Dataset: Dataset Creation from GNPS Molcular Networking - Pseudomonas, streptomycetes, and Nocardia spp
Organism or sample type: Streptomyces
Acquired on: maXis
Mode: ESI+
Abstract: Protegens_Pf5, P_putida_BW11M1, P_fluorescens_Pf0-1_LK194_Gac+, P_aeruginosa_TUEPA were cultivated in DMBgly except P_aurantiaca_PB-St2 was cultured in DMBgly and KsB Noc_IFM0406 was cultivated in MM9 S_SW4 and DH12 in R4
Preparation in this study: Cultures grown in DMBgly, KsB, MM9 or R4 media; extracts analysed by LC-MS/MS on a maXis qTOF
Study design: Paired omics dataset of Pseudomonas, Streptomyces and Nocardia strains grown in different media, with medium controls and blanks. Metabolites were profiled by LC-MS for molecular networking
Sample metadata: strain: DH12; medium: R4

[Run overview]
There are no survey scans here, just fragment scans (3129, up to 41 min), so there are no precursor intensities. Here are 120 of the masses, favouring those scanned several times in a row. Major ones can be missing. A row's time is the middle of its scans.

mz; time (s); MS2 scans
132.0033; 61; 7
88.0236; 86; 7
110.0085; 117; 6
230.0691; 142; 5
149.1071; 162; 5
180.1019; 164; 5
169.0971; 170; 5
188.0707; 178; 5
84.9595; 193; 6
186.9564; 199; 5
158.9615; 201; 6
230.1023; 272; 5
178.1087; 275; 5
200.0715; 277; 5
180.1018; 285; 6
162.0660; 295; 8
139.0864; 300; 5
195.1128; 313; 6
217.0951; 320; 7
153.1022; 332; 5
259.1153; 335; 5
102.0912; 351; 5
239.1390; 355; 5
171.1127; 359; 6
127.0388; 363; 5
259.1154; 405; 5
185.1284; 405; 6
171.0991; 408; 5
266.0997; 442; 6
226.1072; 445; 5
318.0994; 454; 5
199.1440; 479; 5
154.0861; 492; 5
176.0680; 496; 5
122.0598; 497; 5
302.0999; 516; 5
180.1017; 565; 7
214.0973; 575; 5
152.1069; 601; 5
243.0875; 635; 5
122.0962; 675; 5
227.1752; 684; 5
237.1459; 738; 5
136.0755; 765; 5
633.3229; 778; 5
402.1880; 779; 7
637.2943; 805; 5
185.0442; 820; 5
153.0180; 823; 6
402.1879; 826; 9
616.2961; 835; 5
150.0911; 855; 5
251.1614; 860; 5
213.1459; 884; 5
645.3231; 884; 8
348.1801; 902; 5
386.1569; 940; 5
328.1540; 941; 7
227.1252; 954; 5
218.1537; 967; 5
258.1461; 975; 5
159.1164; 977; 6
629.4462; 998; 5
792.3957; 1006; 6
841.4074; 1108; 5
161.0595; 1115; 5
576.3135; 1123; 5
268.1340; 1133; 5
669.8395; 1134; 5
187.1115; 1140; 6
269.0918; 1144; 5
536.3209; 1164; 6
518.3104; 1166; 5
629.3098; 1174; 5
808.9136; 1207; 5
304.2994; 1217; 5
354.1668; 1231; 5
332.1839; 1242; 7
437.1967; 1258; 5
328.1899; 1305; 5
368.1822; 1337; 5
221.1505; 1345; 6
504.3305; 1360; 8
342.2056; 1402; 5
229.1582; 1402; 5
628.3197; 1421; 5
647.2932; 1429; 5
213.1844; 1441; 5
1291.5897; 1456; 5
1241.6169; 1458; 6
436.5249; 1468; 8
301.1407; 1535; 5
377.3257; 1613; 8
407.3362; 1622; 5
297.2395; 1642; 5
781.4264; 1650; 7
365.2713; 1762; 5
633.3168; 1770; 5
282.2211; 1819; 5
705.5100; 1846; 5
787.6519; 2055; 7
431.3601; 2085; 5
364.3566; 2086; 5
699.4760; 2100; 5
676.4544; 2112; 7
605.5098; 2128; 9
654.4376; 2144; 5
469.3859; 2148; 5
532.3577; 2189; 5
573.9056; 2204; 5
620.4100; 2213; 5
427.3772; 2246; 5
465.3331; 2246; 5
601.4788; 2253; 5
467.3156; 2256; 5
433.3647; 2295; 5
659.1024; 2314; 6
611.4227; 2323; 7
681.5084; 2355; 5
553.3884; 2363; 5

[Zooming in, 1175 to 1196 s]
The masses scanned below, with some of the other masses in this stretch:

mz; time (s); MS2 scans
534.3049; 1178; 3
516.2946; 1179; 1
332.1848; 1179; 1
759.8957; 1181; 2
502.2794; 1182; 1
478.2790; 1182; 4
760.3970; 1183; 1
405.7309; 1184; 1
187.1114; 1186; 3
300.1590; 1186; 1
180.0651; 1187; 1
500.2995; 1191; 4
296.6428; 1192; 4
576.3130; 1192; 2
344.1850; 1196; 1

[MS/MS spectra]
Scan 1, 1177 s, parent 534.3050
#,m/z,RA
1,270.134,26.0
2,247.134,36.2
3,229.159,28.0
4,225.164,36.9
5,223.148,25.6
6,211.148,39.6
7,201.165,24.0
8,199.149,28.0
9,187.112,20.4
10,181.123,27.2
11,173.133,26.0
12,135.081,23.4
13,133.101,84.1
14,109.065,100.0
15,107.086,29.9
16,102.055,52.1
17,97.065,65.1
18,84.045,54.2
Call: Best ion formula, uncertain: C29H44NO8+. Confidence 0.65.
Assigned peaks:
84.045: C4H6NO+
97.065: C6H9O+
102.055: C4H8NO2+
107.086: C8H11+
109.065: C7H9O+
133.101: C10H13+
135.081: C9H11O+
173.133: C13H17+
181.123: C11H17O2+
187.112: C13H15O+
199.149: C15H19+
201.165: C15H21+
211.148: C16H19+
223.148: C17H19+
225.164: C17H21+
229.159: C16H21O+
247.134: C15H19O3+
270.134: C13H20NO5+

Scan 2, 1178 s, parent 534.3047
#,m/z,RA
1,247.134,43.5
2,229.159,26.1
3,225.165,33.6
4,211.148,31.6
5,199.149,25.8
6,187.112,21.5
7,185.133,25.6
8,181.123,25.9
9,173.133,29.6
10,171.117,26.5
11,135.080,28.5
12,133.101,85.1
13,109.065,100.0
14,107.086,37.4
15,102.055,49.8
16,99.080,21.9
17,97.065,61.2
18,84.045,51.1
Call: Best ion formula, uncertain: C29H44NO8+. Confidence 0.65.
Assigned peaks:
84.045: C4H6NO+
97.065: C6H9O+
99.080: C6H11O+
102.055: C4H8NO2+
107.086: C8H11+
109.065: C7H9O+
133.101: C10H13+
135.080: C9H11O+
171.117: C13H15+
173.133: C13H17+
181.123: C11H17O2+
185.133: C14H17+
187.112: C13H15O+
199.149: C15H19+
211.148: C16H19+
225.165: C17H21+
229.159: C16H21O+
247.134: C15H19O3+

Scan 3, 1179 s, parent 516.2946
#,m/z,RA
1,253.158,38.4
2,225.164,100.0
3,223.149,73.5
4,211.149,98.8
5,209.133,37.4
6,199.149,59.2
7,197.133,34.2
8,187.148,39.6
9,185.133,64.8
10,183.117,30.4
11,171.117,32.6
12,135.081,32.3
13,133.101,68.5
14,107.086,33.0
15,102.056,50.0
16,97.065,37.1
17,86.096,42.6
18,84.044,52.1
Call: Best ion formula, uncertain: C29H42NO7+. Confidence 0.59.
Assigned peaks:
84.044: C4H6NO+
86.096: C5H12N+
97.065: C6H9O+
102.056: C4H8NO2+
107.086: C8H11+
133.101: C10H13+
135.081: C9H11O+
171.117: C13H15+
183.117: C14H15+
185.133: C14H17+
187.148: C14H19+
197.133: C15H17+
199.149: C15H19+
209.133: C16H17+
211.149: C16H19+
223.149: C17H19+
225.164: C17H21+
253.158: C18H21O+

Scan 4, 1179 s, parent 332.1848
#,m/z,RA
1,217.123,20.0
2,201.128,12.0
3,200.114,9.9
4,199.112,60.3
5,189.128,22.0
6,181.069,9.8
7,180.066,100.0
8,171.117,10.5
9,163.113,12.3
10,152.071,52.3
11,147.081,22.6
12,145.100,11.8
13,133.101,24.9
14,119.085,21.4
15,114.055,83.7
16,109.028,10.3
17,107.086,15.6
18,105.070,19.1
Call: Composition C19H26NO4+; not identified further. Confidence 0.99.
Assigned peaks:
105.070: C8H9+
107.086: C8H11+
109.028: C6H5O2+
114.055: C5H8NO2+
119.085: C9H11+
133.101: C10H13+
145.100: C11H13+
147.081: C10H11O+
152.071: C8H10NO2+
163.113: C11H15O+
171.117: C13H15+
180.066: C9H10NO3+
189.128: C13H17O+
199.112: C14H15O+
201.128: C14H17O+
217.123: C14H17O2+

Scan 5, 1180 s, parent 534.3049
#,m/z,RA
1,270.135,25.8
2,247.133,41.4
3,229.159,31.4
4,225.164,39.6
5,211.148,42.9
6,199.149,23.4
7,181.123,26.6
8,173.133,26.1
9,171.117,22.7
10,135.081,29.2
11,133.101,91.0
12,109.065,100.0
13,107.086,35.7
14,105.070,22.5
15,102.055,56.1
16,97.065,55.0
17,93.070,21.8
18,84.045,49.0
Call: Best ion formula, uncertain: C29H44NO8+. Confidence 0.65.
Assigned peaks:
84.045: C4H6NO+
93.070: C7H9+
97.065: C6H9O+
102.055: C4H8NO2+
105.070: C8H9+
107.086: C8H11+
109.065: C7H9O+
133.101: C10H13+
135.081: C9H11O+
171.117: C13H15+
173.133: C13H17+
181.123: C11H17O2+
199.149: C15H19+
211.148: C16H19+
225.164: C17H21+
229.159: C16H21O+
247.133: C15H19O3+

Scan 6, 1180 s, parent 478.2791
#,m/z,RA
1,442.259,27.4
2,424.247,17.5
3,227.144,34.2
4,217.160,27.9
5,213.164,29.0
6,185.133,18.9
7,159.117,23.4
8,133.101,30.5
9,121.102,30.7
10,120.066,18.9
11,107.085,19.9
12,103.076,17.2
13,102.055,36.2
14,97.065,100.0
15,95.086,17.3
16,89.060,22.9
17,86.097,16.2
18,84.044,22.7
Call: Ion C26H40NO7+, likely [M+H]+ of C26H39NO7; structure open. Confidence 0.78.
Assigned peaks:
84.044: C4H6NO+
86.097: C5H12N+
95.086: C7H11+
97.065: C6H9O+
102.055: C4H8NO2+
103.076: C5H11O2+
107.085: C8H11+
120.066: C4H10NO3+
121.102: C9H13+
133.101: C10H13+
159.117: C12H15+
185.133: C14H17+
213.164: C16H21+
217.160: C15H21O+
227.144: C16H19O+
424.247: C23H36O7+•
442.259: C26H36NO5+

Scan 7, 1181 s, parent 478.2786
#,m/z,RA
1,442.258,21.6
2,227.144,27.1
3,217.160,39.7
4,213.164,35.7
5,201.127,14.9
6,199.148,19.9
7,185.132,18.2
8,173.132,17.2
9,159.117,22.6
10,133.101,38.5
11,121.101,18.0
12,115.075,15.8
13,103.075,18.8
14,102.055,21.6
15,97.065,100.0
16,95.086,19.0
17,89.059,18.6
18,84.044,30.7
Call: Ion C26H40NO7+, likely [M+H]+ of C26H39NO7; structure open. Confidence 0.79.
Assigned peaks:
84.044: C4H6NO+
95.086: C7H11+
97.065: C6H9O+
102.055: C4H8NO2+
103.075: C5H11O2+
115.075: C6H11O2+
121.101: C9H13+
133.101: C10H13+
159.117: C12H15+
173.132: C13H17+
199.148: C15H19+
213.164: C16H21+
217.160: C15H21O+
227.144: C16H19O+
442.258: C26H36NO5+

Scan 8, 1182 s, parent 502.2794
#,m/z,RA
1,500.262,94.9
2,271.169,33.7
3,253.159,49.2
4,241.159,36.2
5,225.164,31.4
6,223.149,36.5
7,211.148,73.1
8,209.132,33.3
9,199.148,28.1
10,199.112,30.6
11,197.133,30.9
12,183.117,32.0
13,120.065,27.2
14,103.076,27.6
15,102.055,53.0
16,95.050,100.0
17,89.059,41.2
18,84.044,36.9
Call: By mass alone: 103.076 C5H11O2+, 102.055 C4H8NO2+, 95.050 C6H7O+, 89.059 C4H9O2+, 84.044 C4H6NO+. Possible markers: 89.059 (polyethylene glycol unit), 84.044 (glutamate or glutamine fragment).

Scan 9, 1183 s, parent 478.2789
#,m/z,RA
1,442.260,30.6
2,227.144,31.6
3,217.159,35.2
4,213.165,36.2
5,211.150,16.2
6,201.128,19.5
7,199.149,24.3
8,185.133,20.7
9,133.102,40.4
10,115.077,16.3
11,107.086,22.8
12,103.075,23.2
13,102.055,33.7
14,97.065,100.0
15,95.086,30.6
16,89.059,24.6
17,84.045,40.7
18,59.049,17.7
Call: Ion C26H40NO7+, likely [M+H]+ of C26H39NO7; structure open. Confidence 0.79.
Assigned peaks:
59.049: C3H7O+
84.045: C4H6NO+
95.086: C7H11+
97.065: C6H9O+
102.055: C4H8NO2+
103.075: C5H11O2+
107.086: C8H11+
133.102: C10H13+
185.133: C14H17+
199.149: C15H19+
201.128: C14H17O+
213.165: C16H21+
217.159: C15H21O+
227.144: C16H19O+
442.260: C26H36NO5+

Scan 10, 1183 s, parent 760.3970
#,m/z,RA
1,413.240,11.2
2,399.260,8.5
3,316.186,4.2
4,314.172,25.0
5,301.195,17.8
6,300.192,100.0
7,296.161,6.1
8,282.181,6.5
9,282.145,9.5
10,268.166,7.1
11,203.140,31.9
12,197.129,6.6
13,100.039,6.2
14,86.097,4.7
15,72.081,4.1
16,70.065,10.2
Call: By mass alone: 100.039 C4H6NO2+, 70.065 C4H8N+.

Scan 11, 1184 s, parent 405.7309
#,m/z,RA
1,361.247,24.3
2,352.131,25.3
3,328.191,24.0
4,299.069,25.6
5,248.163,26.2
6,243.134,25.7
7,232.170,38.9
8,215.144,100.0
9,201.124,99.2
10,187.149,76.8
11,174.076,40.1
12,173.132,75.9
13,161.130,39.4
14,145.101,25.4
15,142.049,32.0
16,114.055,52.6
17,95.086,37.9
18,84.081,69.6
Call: By mass alone: 173.132 C13H17+, 145.101 C11H13+, 114.055 C5H8NO2+, 95.086 C7H11+, 84.081 C5H10N+. Possible markers: 84.081 (lysine or pipecolate immonium).

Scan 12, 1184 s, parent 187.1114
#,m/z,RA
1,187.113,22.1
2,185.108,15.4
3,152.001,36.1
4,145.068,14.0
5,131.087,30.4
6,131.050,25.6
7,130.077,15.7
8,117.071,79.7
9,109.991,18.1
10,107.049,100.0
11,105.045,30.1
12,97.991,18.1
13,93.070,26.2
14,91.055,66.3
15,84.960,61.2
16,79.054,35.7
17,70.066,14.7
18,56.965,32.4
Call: Precursor loses C4H8 to 131.050. By mass alone: 107.049 C7H7O+, 93.070 C7H9+, 91.055 C7H7+, 79.054 C6H7+. Possible markers: 91.055 (benzyl or tropylium).

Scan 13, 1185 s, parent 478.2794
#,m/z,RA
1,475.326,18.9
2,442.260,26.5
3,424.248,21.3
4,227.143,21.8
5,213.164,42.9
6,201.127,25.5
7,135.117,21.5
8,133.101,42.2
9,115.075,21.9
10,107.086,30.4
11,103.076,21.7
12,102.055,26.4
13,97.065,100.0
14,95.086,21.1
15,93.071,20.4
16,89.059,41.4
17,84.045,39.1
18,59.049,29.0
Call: Ion C26H40NO7+, likely [M+H]+ of C26H39NO7; structure open. Confidence 0.78.
Assigned peaks:
59.049: C3H7O+
84.045: C4H6NO+
93.071: C7H9+
95.086: C7H11+
97.065: C6H9O+
102.055: C4H8NO2+
103.076: C5H11O2+
107.086: C8H11+
115.075: C6H11O2+
133.101: C10H13+
135.117: C10H15+
213.164: C16H21+
227.143: C16H19O+
424.248: C26H34NO4+
442.260: C26H36NO5+

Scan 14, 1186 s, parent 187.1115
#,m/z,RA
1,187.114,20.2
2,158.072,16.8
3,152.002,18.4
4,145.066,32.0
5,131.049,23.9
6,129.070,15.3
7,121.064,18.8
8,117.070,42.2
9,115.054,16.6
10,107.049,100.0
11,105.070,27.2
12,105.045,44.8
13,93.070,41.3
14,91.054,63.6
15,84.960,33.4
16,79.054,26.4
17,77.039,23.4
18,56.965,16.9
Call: Composition C13H15O+; not identified further. Confidence 0.99.
Assigned peaks:
77.039: C6H5+
79.054: C6H7+
91.054: C7H7+
93.070: C7H9+
105.070: C8H9+
107.049: C7H7O+
115.054: C9H7+
117.070: C9H9+
129.070: C10H9+
131.049: C9H7O+
145.066: C10H9O+
158.072: C11H10O+•
187.114: C13H15O+ precursor

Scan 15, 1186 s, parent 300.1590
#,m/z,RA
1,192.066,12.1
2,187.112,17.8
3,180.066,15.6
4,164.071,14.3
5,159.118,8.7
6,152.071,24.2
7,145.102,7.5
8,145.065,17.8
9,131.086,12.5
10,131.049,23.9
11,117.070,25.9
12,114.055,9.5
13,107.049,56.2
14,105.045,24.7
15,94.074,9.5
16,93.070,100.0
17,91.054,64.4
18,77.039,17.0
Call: Ion C18H22NO3+, likely [M+H]+ of C18H21NO3; structure open. Confidence 0.93.
Assigned peaks:
77.039: C6H5+
91.054: C7H7+
93.070: C7H9+
107.049: C7H7O+
114.055: C5H8NO2+
117.070: C9H9+
131.049: C9H7O+
131.086: C10H11+
145.065: C10H9O+
145.102: C11H13+
152.071: C8H10NO2+
159.118: C12H15+
164.071: C9H10NO2+
180.066: C9H10NO3+
187.112: C13H15O+
192.066: C10H10NO3+
Ranked candidates:
CC=CC=C(C)C=CC=CC=CC(=O)NC1=C(O)CCC1=O as [M+H]+ (7%)
CC=CC=C(C)C=CC=CC(O)CC(=O)NC1=C(O)CCC1=O as [M+H-H2O]+ (4%)
other (89%)

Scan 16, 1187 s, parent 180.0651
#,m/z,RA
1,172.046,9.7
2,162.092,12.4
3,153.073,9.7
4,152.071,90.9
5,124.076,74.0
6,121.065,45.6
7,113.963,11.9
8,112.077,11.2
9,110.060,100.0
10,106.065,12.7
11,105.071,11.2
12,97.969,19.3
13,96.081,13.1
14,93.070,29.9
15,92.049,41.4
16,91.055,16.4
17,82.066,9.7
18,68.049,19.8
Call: Composition C9H10NO3+; not identified further. Confidence 1.00.
Assigned peaks:
68.049: C4H6N+
82.066: C5H8N+
91.055: C7H7+
92.049: C6H6N+
93.070: C7H9+
96.081: C6H10N+
105.071: C8H9+
106.065: C7H8N+
110.060: C6H8NO+
121.065: C8H9O+
124.076: C7H10NO+
152.071: C8H10NO2+

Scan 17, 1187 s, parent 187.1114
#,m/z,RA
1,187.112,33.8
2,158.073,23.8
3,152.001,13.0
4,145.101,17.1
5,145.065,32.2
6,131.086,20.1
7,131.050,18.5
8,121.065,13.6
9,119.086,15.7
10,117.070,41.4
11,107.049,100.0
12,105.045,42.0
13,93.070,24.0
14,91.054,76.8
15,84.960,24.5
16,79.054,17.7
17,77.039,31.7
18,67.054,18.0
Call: Composition C13H15O+; not identified further. Confidence 0.99.
Assigned peaks:
67.054: C5H7+
77.039: C6H5+
79.054: C6H7+
91.054: C7H7+
93.070: C7H9+
107.049: C7H7O+
117.070: C9H9+
119.086: C9H11+
121.065: C8H9O+
131.050: C9H7O+
131.086: C10H11+
145.065: C10H9O+
145.101: C11H13+
158.073: C11H10O+•
187.112: C13H15O+ precursor

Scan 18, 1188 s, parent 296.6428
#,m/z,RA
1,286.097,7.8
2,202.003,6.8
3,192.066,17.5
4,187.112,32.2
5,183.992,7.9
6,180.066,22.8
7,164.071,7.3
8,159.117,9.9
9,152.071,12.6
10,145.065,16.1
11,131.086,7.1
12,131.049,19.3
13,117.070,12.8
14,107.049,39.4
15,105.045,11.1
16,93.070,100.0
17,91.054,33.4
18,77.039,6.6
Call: By mass alone: 93.070 C7H9+, 91.054 C7H7+, 77.039 C6H5+. Possible markers: 91.054 (benzyl or tropylium).

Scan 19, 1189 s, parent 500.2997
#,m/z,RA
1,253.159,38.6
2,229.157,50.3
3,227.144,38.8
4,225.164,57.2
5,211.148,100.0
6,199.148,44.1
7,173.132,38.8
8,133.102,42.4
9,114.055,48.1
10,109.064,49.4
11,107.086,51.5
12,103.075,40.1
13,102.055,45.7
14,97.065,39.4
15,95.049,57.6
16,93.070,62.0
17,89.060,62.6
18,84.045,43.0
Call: Best ion formula, uncertain: C29H42NO6+. Confidence 0.76.
Assigned peaks:
84.045: C4H6NO+
93.070: C7H9+
95.049: C6H7O+
97.065: C6H9O+
102.055: C4H8NO2+
103.075: C5H11O2+
107.086: C8H11+
109.064: C7H9O+
114.055: C5H8NO2+
133.102: C10H13+
173.132: C13H17+
199.148: C15H19+
211.148: C16H19+
225.164: C17H21+
227.144: C16H19O+
253.159: C18H21O+

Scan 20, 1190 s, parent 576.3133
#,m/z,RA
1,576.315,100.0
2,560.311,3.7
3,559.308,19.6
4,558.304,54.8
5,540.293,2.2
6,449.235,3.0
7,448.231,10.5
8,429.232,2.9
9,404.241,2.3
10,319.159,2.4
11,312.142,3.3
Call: Ion C29H47NNaO9+, likely [M+Na]+ of C29H47NO9; structure open. Confidence 0.86.
Assigned peaks:
312.142: C13H23NNaO6+
404.241: C21H35NNaO5+
448.231: C22H35NNaO7+
558.304: C29H45NNaO8+
576.315: C29H47NNaO9+ precursor

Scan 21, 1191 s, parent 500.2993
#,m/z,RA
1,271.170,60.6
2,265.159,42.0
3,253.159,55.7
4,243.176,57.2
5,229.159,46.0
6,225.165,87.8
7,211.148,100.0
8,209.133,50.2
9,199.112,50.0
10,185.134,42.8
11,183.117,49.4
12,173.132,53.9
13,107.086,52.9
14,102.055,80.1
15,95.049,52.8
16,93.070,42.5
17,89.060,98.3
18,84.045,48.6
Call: Best ion formula, uncertain: C29H42NO6+. Confidence 0.76.
Assigned peaks:
84.045: C4H6NO+
93.070: C7H9+
95.049: C6H7O+
102.055: C4H8NO2+
107.086: C8H11+
173.132: C13H17+
183.117: C14H15+
185.134: C14H17+
199.112: C14H15O+
209.133: C16H17+
211.148: C16H19+
225.165: C17H21+
229.159: C16H21O+
243.176: C17H23O+
253.159: C18H21O+
265.159: C19H21O+
271.170: C18H23O2+

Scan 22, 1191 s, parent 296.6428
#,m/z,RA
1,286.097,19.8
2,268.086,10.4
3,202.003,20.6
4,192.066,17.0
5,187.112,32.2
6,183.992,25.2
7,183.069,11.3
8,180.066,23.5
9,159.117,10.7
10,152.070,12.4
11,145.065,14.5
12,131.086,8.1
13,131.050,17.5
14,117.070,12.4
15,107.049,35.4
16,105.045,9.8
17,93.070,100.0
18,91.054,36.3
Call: By mass alone: 93.070 C7H9+, 91.054 C7H7+. Possible markers: 91.054 (benzyl or tropylium).

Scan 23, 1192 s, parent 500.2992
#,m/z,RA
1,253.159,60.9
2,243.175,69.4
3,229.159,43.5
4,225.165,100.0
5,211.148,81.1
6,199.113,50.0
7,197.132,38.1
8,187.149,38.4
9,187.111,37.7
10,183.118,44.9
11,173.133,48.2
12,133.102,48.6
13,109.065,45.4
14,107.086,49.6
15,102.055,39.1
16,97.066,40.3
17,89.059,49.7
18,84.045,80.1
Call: Best ion formula, uncertain: C29H42NO6+. Confidence 0.76.
Assigned peaks:
84.045: C4H6NO+
97.066: C6H9O+
102.055: C4H8NO2+
107.086: C8H11+
109.065: C7H9O+
133.102: C10H13+
173.133: C13H17+
183.118: C14H15+
187.111: C13H15O+
187.149: C14H19+
197.132: C15H17+
199.113: C14H15O+
211.148: C16H19+
225.165: C17H21+
229.159: C16H21O+
243.175: C17H23O+
253.159: C18H21O+

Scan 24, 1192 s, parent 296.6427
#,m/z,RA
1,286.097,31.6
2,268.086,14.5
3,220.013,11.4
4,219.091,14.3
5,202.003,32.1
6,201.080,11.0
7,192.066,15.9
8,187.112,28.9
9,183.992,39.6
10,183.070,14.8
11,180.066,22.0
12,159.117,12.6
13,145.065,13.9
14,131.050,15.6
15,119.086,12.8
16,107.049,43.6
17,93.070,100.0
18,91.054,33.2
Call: By mass alone: 93.070 C7H9+, 91.054 C7H7+. Possible markers: 91.054 (benzyl or tropylium).

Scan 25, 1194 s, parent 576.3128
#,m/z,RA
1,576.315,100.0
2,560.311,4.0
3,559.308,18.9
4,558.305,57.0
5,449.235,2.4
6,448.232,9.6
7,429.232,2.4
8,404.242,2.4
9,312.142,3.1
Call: Ion C29H47NNaO9+, likely [M+Na]+ of C29H47NO9; structure open. Confidence 0.86.
Assigned peaks:
312.142: C13H23NNaO6+
404.242: C21H35NNaO5+
448.232: C22H35NNaO7+
558.305: C29H45NNaO8+
576.315: C29H47NNaO9+ precursor

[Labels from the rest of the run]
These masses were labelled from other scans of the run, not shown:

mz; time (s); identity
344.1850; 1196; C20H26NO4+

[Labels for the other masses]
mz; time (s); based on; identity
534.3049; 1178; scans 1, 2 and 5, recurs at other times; tentatively C29H44NO8+ (perhaps background, or a peak's tail)
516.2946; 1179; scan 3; tentatively C29H42NO7+
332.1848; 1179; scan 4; C19H26NO4+
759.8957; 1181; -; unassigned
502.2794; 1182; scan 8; unassigned
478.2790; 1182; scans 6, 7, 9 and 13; probably C26H39NO7 [M+H]+
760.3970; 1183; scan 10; unassigned
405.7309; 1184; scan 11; unassigned
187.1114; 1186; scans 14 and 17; C13H15O+
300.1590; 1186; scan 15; probably C18H21NO3 [M+H]+
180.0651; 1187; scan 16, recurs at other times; C9H10NO3+ (perhaps background, or a peak's tail)
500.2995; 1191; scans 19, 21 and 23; tentatively C29H42NO6+
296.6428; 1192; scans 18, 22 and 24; unassigned
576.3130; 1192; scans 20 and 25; probably C29H47NO9 [M+Na]+